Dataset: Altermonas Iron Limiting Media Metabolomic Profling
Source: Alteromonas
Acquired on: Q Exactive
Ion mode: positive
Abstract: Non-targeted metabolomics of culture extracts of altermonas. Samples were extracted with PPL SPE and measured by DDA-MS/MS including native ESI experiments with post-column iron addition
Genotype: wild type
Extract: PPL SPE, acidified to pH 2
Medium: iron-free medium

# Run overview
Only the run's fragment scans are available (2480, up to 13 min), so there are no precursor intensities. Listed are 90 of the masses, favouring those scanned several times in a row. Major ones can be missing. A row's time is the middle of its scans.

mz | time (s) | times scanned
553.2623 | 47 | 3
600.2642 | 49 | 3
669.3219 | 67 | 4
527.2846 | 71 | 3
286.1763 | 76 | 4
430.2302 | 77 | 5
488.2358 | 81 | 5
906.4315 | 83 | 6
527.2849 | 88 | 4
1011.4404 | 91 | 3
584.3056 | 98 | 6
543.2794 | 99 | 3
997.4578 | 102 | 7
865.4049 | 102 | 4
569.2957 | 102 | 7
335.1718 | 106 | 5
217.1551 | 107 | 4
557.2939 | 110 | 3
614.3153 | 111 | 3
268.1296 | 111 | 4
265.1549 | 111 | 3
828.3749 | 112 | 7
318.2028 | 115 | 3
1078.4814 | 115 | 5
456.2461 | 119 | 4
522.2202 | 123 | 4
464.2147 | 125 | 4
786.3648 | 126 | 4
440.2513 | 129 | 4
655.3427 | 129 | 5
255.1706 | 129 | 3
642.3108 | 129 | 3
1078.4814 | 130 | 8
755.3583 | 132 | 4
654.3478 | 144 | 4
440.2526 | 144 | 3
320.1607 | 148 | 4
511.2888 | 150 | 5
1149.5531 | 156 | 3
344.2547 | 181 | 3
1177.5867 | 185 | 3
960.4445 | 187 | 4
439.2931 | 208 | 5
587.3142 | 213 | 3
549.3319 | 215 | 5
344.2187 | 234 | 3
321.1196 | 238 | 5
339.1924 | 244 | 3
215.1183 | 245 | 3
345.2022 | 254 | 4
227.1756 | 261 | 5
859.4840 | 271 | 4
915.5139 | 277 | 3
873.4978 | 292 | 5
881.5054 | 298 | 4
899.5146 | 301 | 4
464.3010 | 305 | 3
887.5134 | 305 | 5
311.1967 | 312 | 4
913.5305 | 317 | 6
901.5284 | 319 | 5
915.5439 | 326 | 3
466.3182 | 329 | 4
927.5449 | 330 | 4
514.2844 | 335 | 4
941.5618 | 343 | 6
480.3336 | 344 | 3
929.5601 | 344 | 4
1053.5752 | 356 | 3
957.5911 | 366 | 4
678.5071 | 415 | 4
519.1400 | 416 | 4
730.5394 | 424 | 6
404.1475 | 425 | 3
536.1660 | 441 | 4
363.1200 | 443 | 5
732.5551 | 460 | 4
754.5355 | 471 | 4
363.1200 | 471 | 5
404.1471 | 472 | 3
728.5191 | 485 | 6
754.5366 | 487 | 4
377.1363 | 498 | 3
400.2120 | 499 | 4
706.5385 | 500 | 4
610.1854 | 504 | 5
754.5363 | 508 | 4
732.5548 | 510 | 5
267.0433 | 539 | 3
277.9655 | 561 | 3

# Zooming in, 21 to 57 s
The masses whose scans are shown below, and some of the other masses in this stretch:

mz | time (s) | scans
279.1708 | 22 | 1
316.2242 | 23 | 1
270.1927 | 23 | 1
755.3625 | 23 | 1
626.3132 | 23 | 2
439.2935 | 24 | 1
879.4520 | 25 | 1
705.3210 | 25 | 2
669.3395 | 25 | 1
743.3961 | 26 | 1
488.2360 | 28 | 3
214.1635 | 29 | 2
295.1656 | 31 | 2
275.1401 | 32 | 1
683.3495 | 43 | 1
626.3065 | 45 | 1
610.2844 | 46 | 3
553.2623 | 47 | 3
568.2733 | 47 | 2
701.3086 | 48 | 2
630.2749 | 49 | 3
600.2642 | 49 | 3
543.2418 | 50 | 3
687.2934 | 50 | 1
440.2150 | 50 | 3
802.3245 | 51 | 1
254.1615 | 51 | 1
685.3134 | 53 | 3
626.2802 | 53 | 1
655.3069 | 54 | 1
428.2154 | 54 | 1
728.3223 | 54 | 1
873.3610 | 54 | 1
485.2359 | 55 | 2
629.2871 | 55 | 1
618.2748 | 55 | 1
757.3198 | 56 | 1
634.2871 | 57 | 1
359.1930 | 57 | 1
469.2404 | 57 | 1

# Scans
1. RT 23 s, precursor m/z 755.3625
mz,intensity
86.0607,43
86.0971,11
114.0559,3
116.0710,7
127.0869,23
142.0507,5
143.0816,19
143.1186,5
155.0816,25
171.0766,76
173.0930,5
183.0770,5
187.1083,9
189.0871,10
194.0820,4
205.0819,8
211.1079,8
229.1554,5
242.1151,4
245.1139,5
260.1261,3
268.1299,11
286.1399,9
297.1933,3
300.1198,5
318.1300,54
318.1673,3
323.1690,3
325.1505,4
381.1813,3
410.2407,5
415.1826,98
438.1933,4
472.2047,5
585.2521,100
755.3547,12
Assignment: Low-mass fragments fit 171.0766 C7H11N2O3+, 143.1186 C7H15N2O+, 143.0816 C6H11N2O2+, 142.0507 C6H8NO3+, 127.0869 C6H11N2O+, 116.0710 C5H10NO2+, 86.0971 C5H12N+, 86.0607 C4H8NO+.

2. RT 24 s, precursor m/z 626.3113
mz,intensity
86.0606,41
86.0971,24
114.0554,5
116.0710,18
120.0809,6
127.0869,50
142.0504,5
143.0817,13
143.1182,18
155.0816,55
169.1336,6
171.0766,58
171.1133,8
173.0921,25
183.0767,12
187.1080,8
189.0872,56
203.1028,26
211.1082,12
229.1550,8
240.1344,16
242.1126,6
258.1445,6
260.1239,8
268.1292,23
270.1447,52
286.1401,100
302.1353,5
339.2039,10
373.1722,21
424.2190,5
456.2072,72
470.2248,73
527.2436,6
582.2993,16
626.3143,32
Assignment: Ion C27H44N7O10+, likely [M+H]+ of C27H43N7O10; structure open.
Peak assignments:
86.0606 C4H8NO+
86.0971 C5H12N+
114.0554 C5H8NO2+
116.0710 C5H10NO2+
120.0809 C8H10N+
127.0869 C6H11N2O+
142.0504 C6H8NO3+
143.0817 C6H11N2O2+
143.1182 C7H15N2O+
155.0816 C7H11N2O2+
169.1336 C9H17N2O+
171.0766 C7H11N2O3+
171.1133 C8H15N2O2+
173.0921 C7H13N2O3+
183.0767 C8H11N2O3+
187.1080 C8H15N2O3+
189.0872 C7H13N2O4+
203.1028 C8H15N2O4+
211.1082 C10H15N2O3+
229.1550 C11H21N2O3+
240.1344 C11H18N3O3+
258.1445 C11H20N3O4+
260.1239 C10H18N3O5+
268.1292 C12H18N3O4+
270.1447 C12H20N3O4+
339.2039 C16H27N4O4+
373.1722 C15H25N4O7+
470.2248 C20H32N5O8+
582.2993 C26H42N6O9+•
626.3143 C27H44N7O10+ (precursor)

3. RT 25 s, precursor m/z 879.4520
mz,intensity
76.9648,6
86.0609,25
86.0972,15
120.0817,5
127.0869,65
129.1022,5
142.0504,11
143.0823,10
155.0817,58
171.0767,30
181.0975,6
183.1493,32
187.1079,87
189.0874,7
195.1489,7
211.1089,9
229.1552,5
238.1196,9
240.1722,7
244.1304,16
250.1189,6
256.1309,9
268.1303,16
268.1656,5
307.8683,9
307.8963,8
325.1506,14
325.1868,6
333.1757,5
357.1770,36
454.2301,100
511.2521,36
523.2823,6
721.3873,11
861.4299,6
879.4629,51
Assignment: Tentative composition C39H63N10O13+.
Peak assignments:
86.0609 C4H8NO+
86.0972 C5H12N+
120.0817 C8H10N+
127.0869 C6H11N2O+
129.1022 C6H13N2O+
142.0504 C6H8NO3+
143.0823 C6H11N2O2+
155.0817 C7H11N2O2+
171.0767 C7H11N2O3+
181.0975 C9H13N2O2+
183.1493 C10H19N2O+
187.1079 C8H15N2O3+
189.0874 C7H13N2O4+
195.1489 C11H19N2O+
211.1089 C10H15N2O3+
229.1552 C11H21N2O3+
238.1196 C11H16N3O3+
250.1189 C12H16N3O3+
268.1656 C13H22N3O3+
879.4629 C39H63N10O13+ (precursor)

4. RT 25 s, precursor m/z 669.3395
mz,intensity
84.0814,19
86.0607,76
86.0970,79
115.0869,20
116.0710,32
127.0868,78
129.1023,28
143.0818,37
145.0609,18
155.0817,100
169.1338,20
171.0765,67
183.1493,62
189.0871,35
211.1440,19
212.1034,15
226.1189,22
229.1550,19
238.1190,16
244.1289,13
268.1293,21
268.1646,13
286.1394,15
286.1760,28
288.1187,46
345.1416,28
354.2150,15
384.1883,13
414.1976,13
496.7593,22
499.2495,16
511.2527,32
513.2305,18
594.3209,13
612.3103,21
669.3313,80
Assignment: Low-mass fragments fit 171.0765 C7H11N2O3+, 145.0609 C5H9N2O3+, 143.0818 C6H11N2O2+, 127.0868 C6H11N2O+, 116.0710 C5H10NO2+, 115.0869 C5H11N2O+, 86.0970 C5H12N+, 86.0607 C4H8NO+, 84.0814 C5H10N+. Commonly read as 86.0970 (leucine or isoleucine immonium), 84.0814 (lysine or pipecolate immonium), though other structures fit.

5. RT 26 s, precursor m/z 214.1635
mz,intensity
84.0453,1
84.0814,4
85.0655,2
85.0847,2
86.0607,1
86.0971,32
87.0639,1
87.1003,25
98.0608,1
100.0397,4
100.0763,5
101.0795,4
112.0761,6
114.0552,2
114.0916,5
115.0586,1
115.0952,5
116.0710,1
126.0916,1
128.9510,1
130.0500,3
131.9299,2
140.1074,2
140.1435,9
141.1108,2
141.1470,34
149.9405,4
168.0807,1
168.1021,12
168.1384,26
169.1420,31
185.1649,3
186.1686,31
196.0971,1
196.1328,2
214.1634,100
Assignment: Precursor loses CO to 186.1686, CH3NO to 169.1420. Low-mass fragments fit 140.1435 C9H18N+, 86.0971 C5H12N+, 84.0814 C5H10N+. Commonly read as 86.0971 (leucine or isoleucine immonium), though other structures fit.

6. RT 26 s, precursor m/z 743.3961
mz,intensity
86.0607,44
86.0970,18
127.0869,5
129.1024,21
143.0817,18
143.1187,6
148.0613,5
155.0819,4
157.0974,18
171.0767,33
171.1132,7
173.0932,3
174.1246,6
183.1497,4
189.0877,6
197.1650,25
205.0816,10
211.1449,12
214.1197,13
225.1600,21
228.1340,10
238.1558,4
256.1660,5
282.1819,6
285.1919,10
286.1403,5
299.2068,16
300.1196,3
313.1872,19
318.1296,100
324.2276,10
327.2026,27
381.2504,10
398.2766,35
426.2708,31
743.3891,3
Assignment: Low-mass fragments fit 171.1132 C8H15N2O2+, 171.0767 C7H11N2O3+, 157.0974 C7H13N2O2+, 143.1187 C7H15N2O+, 143.0817 C6H11N2O2+, 129.1024 C6H13N2O+, 86.0970 C5H12N+, 86.0607 C4H8NO+. Commonly read as 86.0970 (leucine or isoleucine immonium), though other structures fit.

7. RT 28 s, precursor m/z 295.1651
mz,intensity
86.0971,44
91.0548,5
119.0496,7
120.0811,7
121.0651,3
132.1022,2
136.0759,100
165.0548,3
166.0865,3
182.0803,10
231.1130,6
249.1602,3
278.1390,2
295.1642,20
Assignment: [M+H]+ of C15H22N2O4; probably Ile-Tyr, CCC(C)C(N)C(=O)NC(Cc1ccc(O)cc1)C(=O)O or a near isomer. Likely class: Carboxylic acids and derivatives.
Peak assignments:
86.0971 C5H12N+
91.0548 C7H7+
119.0496 C8H7O+
120.0811 C8H10N+
136.0759 C8H10NO+
231.1130 C13H15N2O2+
295.1642 C15H23N2O4+ (precursor)

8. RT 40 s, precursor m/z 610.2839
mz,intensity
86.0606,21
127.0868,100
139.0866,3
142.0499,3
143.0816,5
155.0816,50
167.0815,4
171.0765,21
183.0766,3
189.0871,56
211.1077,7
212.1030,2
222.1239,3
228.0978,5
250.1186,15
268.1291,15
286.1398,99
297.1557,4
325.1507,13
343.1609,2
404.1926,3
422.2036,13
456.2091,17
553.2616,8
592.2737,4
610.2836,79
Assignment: Tentatively NCC(=O)N1CCCC1C(=O)N1CC(O)CC1C(=O)NCC(=O)N1CCCC1C(=O)N1CC(O)CC1C(=O)NCC(=O)O or a related isomer (C26H39N7O10, [M+H]+).
Peak assignments:
86.0606 C4H8NO+
127.0868 C6H11N2O+
143.0816 C6H11N2O2+
155.0816 C7H11N2O2+
167.0815 C8H11N2O2+
171.0765 C7H11N2O3+
189.0871 C7H13N2O4+
211.1077 C10H15N2O3+
228.0978 C9H14N3O4+
250.1186 C12H16N3O3+
268.1291 C12H18N3O4+
286.1398 C12H20N3O5+
456.2091 C19H30N5O8+
553.2616 C24H37N6O9+
610.2836 C26H40N7O10+ (precursor)

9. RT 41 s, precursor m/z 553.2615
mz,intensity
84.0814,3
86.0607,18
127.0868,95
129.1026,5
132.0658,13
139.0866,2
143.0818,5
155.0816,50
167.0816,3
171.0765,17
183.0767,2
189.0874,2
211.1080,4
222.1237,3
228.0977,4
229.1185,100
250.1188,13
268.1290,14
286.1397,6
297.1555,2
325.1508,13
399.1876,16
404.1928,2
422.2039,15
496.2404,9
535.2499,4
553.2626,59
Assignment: Tentatively NCC(=O)N1CCCC1C(=O)N1CC(O)CC1C(=O)NCC(=O)N1CCCC1C(=O)N1CC(O)CC1C(=O)O or a related isomer (C24H36N6O9, [M+H]+). Likely class: Carboxylic acids and derivatives.
Peak assignments:
86.0607 C4H8NO+
127.0868 C6H11N2O+
129.1026 C6H13N2O+
132.0658 C5H10NO3+
143.0818 C6H11N2O2+
155.0816 C7H11N2O2+
171.0765 C7H11N2O3+
228.0977 C9H14N3O4+
229.1185 C10H17N2O4+
250.1188 C12H16N3O3+
268.1290 C12H18N3O4+
286.1397 C12H20N3O5+
399.1876 C17H27N4O7+
422.2039 C19H28N5O6+
496.2404 C22H34N5O8+
553.2626 C24H37N6O9+ (precursor)

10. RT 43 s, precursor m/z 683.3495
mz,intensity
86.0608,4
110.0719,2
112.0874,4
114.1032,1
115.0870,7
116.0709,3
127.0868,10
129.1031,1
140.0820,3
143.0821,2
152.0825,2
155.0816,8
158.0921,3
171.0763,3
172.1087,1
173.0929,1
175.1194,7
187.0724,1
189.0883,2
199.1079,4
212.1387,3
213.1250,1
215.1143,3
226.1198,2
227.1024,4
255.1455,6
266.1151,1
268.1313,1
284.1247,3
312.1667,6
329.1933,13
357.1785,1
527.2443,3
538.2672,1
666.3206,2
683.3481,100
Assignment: Low-mass fragments fit 171.0763 C7H11N2O3+, 158.0921 C6H12N3O2+, 140.0820 C6H10N3O+, 129.1031 C6H13N2O+, 127.0868 C6H11N2O+, 116.0709 C5H10NO2+, 115.0870 C5H11N2O+, 86.0608 C4H8NO+.

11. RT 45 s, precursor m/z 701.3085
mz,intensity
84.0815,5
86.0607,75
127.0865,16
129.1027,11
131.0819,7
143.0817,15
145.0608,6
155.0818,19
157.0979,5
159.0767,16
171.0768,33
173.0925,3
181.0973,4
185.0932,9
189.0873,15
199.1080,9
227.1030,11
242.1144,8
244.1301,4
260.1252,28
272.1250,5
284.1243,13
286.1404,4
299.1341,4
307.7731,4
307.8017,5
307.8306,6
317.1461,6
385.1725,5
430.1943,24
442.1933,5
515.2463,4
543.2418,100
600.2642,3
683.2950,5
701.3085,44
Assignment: Candidate ion formulas, none certain: C39H45N2O10+, score 0.15; C27H49N4O17+, score 0.14. Low-mass fragments fit 171.0768 C7H11N2O3+, 159.0767 C6H11N2O3+, 155.0818 C7H11N2O2+, 145.0608 C5H9N2O3+, 143.0817 C6H11N2O2+, 131.0819 C5H11N2O2+, 129.1027 C6H13N2O+, 86.0607 C4H8NO+, 84.0815 C5H10N+.

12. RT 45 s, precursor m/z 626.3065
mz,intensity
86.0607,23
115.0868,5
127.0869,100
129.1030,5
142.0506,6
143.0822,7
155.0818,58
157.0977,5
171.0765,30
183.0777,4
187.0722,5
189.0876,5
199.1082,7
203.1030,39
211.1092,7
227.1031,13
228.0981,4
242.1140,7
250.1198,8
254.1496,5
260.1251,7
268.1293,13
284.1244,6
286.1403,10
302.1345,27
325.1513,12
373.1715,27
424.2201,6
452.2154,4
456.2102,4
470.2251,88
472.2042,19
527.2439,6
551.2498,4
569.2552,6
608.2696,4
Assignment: Low-mass fragments fit 171.0765 C7H11N2O3+, 155.0818 C7H11N2O2+, 142.0506 C6H8NO3+, 129.1030 C6H13N2O+, 127.0869 C6H11N2O+, 115.0868 C5H11N2O+, 86.0607 C4H8NO+.

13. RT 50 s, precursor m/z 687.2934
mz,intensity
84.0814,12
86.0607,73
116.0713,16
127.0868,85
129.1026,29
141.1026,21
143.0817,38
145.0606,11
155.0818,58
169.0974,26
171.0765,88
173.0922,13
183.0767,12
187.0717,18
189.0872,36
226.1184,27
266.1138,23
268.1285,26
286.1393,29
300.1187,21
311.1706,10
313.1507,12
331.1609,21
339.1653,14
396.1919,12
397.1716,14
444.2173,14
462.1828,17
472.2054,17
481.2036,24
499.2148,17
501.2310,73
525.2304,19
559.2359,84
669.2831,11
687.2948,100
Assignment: Ion C27H43N8O13+, likely [M+H]+ of C27H42N8O13; structure open. Likely class: Polypeptides.
Peak assignments:
84.0814 C5H10N+
86.0607 C4H8NO+
116.0713 C5H10NO2+
127.0868 C6H11N2O+
129.1026 C6H13N2O+
141.1026 C7H13N2O+
143.0817 C6H11N2O2+
145.0606 C5H9N2O3+
155.0818 C7H11N2O2+
169.0974 C8H13N2O2+
171.0765 C7H11N2O3+
173.0922 C7H13N2O3+
183.0767 C8H11N2O3+
187.0717 C7H11N2O4+
189.0872 C7H13N2O4+
226.1184 C10H16N3O3+
266.1138 C12H16N3O4+
286.1393 C12H20N3O5+
300.1187 C12H18N3O6+
396.1919 C22H26N3O4+
462.1828 C17H28N5O10+
559.2359 C22H35N6O11+
669.2831 C27H41N8O12+
687.2948 C27H43N8O13+ (precursor)

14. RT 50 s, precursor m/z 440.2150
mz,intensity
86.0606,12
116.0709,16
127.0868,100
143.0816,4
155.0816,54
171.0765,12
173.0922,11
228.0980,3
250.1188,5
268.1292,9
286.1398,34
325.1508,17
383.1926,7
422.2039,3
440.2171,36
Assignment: [M+H]+ of C19H29N5O7; probably NCC(=O)N1CCCC1C(=O)N1CC(O)CC1C(=O)NCC(=O)N1CCCC1C(=O)O or a near isomer.
Peak assignments:
86.0606 C4H8NO+
116.0709 C5H10NO2+
127.0868 C6H11N2O+
143.0816 C6H11N2O2+
155.0816 C7H11N2O2+
171.0765 C7H11N2O3+
173.0922 C7H13N2O3+
250.1188 C12H16N3O3+
268.1292 C12H18N3O4+
286.1398 C12H20N3O5+
325.1508 C14H21N4O5+
383.1926 C17H27N4O6+
440.2171 C19H30N5O7+ (precursor)

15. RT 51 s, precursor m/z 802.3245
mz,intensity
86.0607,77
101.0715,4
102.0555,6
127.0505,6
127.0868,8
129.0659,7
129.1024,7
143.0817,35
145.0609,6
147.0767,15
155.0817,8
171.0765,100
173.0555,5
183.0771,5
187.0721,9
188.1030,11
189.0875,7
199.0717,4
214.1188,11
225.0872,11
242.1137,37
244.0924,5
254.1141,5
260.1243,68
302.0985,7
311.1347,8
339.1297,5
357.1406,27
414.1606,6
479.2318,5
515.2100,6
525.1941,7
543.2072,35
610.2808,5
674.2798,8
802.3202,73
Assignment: Low-mass fragments fit 173.0555 C6H9N2O4+, 171.0765 C7H11N2O3+, 147.0767 C5H11N2O3+, 145.0609 C5H9N2O3+, 143.0817 C6H11N2O2+, 129.0659 C5H9N2O2+, 127.0868 C6H11N2O+, 127.0505 C5H7N2O2+, 102.0555 C4H8NO2+, 86.0607 C4H8NO+.

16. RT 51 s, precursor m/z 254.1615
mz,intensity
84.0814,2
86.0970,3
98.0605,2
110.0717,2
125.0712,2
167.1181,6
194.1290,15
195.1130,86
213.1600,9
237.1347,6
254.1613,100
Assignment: Tentatively Verpacamide A, NC(N)=NCCCC1NC(=O)C2CCCN2C1=O or a related isomer (C11H19N5O2, [M+H]+). Likely class: Carboxylic acids and derivatives.
Peak assignments:
167.1181 C9H15N2O+
194.1290 C10H16N3O+
195.1130 C10H15N2O2+
237.1347 C11H17N4O2+
254.1613 C11H20N5O2+ (precursor)

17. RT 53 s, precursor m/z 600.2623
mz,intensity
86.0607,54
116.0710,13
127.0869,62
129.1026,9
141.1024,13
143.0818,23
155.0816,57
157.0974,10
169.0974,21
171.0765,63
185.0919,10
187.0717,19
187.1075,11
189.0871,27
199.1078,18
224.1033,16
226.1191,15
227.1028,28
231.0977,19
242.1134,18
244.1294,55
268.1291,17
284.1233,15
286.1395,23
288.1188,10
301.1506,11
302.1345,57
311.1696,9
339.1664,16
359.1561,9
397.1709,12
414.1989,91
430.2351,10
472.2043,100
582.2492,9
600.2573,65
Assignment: Candidate ion formulas, none certain: C23H42N3O15+, score 0.67. Top candidate: [M+H]+ of C23H41N3O15. If C23H42N3O15+: fragments: 582.2492 C23H40N3O14+, 472.2043 C18H34NO13+, 414.1989 C16H32NO11+, 397.1709 C16H29O11+, 359.1561 C13H27O11+, 339.1664 C14H27O9+, 311.1696 C13H27O8+, 302.1345 C12H20N3O6+, 301.1506 C11H25O9+, 288.1188 C11H18N3O6+, 286.1395 C12H20N3O5+, 284.1233 C12H18N3O5+, 268.1291 C12H18N3O4+, 244.1294 C10H18N3O4+, 242.1134 C10H16N3O4+, 231.0977 C9H15N2O5+, 227.1028 C10H15N2O4+, 226.1191 C10H16N3O3+, 224.1033 C10H14N3O3+, 199.1078 C9H15N2O3+, 189.0871 C7H13N2O4+, 187.1075 C8H15N2O3+, 187.0717 C7H11N2O4+, 185.0919 C8H13N2O3+, 171.0765 C7H11N2O3+, 169.0974 C8H13N2O2+, 157.0974 C7H13N2O2+, 155.0816 C7H11N2O2+, 143.0818 C6H11N2O2+, 141.1024 C7H13N2O+, 129.1026 C6H13N2O+, 127.0869 C6H11N2O+, 116.0710 C5H10NO2+, 86.0607 C4H8NO+.

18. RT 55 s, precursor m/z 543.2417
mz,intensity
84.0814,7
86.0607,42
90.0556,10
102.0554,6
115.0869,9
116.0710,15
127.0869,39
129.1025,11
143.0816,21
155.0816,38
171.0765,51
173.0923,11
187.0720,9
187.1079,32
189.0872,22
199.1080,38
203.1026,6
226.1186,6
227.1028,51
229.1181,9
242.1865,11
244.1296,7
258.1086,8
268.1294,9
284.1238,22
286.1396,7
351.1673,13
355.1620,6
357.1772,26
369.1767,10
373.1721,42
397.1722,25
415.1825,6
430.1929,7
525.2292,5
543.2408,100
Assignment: Ion C22H35N6O10+, likely [M+H]+ of C22H34N6O10; structure open.
Peak assignments:
84.0814 C5H10N+
86.0607 C4H8NO+
90.0556 C3H8NO2+
102.0554 C4H8NO2+
115.0869 C5H11N2O+
116.0710 C5H10NO2+
127.0869 C6H11N2O+
129.1025 C6H13N2O+
143.0816 C6H11N2O2+
155.0816 C7H11N2O2+
171.0765 C7H11N2O3+
173.0923 C7H13N2O3+
187.1079 C8H15N2O3+
189.0872 C7H13N2O4+
199.1080 C9H15N2O3+
203.1026 C8H15N2O4+
226.1186 C10H16N3O3+
227.1028 C10H15N2O4+
229.1181 C10H17N2O4+
242.1865 C12H24N3O2+
244.1296 C10H18N3O4+
258.1086 C10H16N3O5+
268.1294 C12H18N3O4+
284.1238 C12H18N3O5+
286.1396 C12H20N3O5+
373.1721 C15H25N4O7+
397.1722 C17H25N4O7+
415.1825 C17H27N4O8+
430.1929 C17H28N5O8+
525.2292 C22H33N6O9+
543.2408 C22H35N6O10+ (precursor)
Structure candidates for C22H34N6O10 [M+H]+, most likely first:
CC(NC(=O)CNC(=O)C(CCC(=O)O)NC(=O)C1CCCN1C(=O)CNC(=O)C1CC(O)CN1)C(=O)O (in silico): 0.15
none of these: 0.85

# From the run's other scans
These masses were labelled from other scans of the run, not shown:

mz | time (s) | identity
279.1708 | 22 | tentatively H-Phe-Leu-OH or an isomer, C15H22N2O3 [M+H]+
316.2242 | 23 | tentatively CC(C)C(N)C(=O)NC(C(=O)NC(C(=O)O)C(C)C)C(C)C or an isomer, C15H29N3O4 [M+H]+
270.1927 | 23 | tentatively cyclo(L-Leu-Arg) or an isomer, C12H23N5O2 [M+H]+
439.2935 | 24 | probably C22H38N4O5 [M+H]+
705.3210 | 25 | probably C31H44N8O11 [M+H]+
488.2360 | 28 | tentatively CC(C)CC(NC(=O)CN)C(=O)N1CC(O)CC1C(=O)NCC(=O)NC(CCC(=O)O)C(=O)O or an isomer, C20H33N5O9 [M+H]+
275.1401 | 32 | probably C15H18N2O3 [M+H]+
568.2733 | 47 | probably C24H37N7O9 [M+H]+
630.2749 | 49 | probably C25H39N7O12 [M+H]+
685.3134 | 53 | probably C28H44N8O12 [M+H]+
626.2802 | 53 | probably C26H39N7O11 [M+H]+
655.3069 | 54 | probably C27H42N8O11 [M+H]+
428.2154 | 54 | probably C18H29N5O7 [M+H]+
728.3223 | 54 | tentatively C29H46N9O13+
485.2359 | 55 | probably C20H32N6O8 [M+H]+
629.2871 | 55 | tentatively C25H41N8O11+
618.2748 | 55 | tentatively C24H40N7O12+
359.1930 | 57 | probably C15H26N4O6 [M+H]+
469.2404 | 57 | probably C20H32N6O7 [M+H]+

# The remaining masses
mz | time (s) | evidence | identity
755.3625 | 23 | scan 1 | unknown
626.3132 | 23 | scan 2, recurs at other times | probably C27H43N7O10 [M+H]+ (perhaps background, or a peak's tail)
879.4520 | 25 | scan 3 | tentatively C39H63N10O13+
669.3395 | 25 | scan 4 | unknown
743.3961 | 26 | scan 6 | unknown
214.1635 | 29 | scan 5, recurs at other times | unknown (perhaps background, or a peak's tail)
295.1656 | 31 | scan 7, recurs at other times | likely Ile-Tyr or an isomer, C15H22N2O4 [M+H]+ (perhaps background, or a peak's tail)
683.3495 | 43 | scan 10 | unknown
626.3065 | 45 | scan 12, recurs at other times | unknown (perhaps background, or a peak's tail)
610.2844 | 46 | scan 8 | tentatively NCC(=O)N1CCCC1C(=O)N1CC(O)CC1C(=O)NCC(=O)N1CCCC1C(=O)N1CC(O)CC1C(=O)NCC(=O)O or an isomer, C26H39N7O10 [M+H]+
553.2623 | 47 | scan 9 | tentatively NCC(=O)N1CCCC1C(=O)N1CC(O)CC1C(=O)NCC(=O)N1CCCC1C(=O)N1CC(O)CC1C(=O)O or an isomer, C24H36N6O9 [M+H]+
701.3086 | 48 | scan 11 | unknown
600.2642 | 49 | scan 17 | unknown
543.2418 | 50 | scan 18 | probably C22H34N6O10 [M+H]+
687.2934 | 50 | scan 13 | probably C27H42N8O13 [M+H]+
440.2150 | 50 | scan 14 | likely NCC(=O)N1CCCC1C(=O)N1CC(O)CC1C(=O)NCC(=O)N1CCCC1C(=O)O or an isomer, C19H29N5O7 [M+H]+
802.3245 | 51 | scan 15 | unknown
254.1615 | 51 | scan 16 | tentatively Verpacamide A or an isomer, C11H19N5O2 [M+H]+
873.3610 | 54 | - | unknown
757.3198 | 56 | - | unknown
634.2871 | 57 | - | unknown